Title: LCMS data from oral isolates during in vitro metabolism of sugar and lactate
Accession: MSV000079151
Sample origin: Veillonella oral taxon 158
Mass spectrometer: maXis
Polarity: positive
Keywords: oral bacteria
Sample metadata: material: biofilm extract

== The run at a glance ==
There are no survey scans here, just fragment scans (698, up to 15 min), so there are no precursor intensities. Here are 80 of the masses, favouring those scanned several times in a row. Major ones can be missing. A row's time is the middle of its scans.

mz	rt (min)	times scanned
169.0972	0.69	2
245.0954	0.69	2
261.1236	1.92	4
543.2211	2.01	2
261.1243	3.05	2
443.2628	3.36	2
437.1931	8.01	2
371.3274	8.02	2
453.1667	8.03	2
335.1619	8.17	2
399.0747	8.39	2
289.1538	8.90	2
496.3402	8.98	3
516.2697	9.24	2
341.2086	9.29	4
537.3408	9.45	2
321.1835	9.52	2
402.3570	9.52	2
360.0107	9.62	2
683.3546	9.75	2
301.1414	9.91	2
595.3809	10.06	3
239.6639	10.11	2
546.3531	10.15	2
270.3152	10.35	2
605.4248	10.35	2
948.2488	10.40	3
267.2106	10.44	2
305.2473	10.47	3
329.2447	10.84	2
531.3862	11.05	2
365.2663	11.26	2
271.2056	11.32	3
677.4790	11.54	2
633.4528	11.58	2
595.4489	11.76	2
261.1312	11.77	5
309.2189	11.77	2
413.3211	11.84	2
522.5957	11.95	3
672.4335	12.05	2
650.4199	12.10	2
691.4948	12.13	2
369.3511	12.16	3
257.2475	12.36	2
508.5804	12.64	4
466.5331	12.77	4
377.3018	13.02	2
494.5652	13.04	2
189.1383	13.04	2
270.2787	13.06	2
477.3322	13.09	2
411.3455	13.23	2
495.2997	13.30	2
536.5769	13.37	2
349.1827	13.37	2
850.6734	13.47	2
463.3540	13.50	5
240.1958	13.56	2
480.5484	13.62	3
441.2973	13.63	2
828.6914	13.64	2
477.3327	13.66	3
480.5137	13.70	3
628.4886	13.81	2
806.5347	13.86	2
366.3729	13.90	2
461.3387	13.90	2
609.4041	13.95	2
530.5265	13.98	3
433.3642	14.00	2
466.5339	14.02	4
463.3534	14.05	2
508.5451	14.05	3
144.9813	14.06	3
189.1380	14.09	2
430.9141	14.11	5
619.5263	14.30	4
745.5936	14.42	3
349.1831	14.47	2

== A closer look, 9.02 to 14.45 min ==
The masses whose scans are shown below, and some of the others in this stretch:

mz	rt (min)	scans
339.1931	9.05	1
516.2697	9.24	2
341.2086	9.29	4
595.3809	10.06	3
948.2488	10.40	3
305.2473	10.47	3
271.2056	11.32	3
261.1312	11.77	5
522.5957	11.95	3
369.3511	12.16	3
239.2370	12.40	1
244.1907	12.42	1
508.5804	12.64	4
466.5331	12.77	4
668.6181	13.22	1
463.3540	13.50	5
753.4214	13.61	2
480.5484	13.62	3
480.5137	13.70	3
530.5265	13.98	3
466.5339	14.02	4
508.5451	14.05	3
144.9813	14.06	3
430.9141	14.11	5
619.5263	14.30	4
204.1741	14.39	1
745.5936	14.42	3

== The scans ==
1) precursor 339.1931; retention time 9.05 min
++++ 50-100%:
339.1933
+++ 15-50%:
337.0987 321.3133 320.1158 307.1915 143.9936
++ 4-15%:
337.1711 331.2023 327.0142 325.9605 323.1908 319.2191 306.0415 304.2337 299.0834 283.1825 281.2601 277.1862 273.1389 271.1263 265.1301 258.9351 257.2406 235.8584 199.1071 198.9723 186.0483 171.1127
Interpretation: Losses from the precursor: C5H8 to 271.1263. No confident formula. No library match.

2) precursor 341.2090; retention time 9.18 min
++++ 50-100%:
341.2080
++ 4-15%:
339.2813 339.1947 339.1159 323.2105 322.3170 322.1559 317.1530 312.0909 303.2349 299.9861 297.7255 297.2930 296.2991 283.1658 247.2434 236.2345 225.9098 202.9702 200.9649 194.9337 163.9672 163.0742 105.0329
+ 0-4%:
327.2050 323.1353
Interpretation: Ion formula probably C22H29O3+. A better scan would help confirm this.

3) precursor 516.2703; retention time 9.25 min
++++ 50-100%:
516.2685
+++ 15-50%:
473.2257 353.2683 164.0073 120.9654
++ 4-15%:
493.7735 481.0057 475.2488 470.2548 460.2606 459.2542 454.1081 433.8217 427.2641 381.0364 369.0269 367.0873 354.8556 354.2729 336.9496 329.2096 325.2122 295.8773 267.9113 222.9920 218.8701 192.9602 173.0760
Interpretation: Ion formula probably C23H44NNaO8P+. Another ion of the same compound would help confirm this.

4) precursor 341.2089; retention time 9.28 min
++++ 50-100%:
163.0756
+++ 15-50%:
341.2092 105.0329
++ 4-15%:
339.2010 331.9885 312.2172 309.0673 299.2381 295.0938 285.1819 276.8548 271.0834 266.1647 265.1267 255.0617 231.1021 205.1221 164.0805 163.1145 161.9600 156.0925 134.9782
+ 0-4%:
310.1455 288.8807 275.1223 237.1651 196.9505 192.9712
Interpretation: Ion formula probably C22H29O3+. A better scan would help confirm this. Confidence 0.79.
Annotated peaks: m/z 105.0329 C7H5O+; m/z 163.0756 C10H11O2+; m/z 205.1221 C13H17O2+; m/z 231.1021 C14H15O3+; m/z 285.1819 C19H25O2+ (C3H4O lost); m/z 341.2092 precursor

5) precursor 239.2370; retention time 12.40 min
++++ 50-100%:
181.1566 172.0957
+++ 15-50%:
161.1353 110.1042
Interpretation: Ion formula probably C16H31O+. A better scan would help confirm this. Some main peaks are unassigned, so the spectrum may be mixed.

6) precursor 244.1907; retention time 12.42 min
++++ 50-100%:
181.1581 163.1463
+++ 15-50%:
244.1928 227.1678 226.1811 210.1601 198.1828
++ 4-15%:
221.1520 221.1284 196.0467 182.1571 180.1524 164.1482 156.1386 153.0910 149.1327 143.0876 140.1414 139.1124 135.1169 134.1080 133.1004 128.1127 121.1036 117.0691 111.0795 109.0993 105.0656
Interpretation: Ion formula probably C13H26NO3+. Confidence 0.89.
Annotated peaks: m/z 109.0993 C8H13+; m/z 111.0795 C7H11O+; m/z 117.0691 C9H9+; m/z 133.1004 C10H13+; m/z 135.1169 C10H15+; m/z 139.1124 C9H15O+; m/z 149.1327 C11H17+; m/z 156.1386 C9H18NO+ (C4H8O2 lost); m/z 163.1463 C12H19+; m/z 181.1581 C12H21O+ (CH5NO2 lost); m/z 198.1828 C12H24NO+ (CH2O2 lost); m/z 226.1811 C13H24NO2+ (H2O lost); m/z 244.1928 precursor

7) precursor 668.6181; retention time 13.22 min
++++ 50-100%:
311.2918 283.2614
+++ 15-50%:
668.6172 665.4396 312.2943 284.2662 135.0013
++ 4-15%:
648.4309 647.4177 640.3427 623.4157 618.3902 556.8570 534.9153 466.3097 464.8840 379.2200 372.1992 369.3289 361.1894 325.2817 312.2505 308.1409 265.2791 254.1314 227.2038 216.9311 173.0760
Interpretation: Ion formula probably C41H82NO5+.

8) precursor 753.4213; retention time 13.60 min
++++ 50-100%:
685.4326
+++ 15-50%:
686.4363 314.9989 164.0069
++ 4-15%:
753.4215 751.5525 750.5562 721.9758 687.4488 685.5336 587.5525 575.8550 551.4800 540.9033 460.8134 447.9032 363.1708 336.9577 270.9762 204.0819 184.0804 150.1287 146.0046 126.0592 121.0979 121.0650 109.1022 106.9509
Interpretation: By mass alone: 150.1287 C10H16N+, 109.1022 C8H13+. No confident formula. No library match.

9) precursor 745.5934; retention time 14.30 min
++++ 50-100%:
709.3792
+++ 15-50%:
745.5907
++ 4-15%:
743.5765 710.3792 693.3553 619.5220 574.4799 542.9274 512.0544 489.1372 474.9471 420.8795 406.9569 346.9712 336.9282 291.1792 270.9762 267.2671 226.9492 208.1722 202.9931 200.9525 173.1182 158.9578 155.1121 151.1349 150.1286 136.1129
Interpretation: By mass alone: 150.1286 C10H16N+, 136.1129 C9H14N+. No confident formula. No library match.

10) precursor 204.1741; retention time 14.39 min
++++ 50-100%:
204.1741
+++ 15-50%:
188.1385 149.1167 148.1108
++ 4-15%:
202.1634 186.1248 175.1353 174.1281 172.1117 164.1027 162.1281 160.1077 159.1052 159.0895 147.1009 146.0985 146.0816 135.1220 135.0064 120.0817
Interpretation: Ion formula probably C14H22N+.

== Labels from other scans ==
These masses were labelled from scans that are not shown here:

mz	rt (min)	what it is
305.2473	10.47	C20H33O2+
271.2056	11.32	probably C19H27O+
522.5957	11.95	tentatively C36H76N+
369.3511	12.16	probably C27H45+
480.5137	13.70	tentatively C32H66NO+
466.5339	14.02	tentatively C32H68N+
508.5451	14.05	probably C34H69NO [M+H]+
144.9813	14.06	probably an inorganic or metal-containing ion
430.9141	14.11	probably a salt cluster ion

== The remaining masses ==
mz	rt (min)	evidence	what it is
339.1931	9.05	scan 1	not assigned
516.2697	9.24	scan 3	tentatively C23H44NNaO8P+
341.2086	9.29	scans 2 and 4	tentatively C22H29O3+
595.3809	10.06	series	likely an ethoxylated polymer, one of a series with steps of C2H4O
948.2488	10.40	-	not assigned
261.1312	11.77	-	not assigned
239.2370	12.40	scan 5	tentatively C16H31O+ (the spectrum may be mixed)
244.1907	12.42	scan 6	tentatively C13H26NO3+
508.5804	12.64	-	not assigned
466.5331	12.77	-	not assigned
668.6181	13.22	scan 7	tentatively C41H82NO5+
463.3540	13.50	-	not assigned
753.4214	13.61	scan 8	not assigned
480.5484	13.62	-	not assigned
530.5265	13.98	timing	probably [M+Na]+ of the molecule that gives 508.5451 (C34H69NO)
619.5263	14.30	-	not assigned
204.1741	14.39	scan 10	tentatively C14H22N+
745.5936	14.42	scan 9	not assigned

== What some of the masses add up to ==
- At 14.05 min, 2 masses probably come from one molecule, C34H69NO: 508.5451 [M+H]+ and 530.5265 [M+Na]+.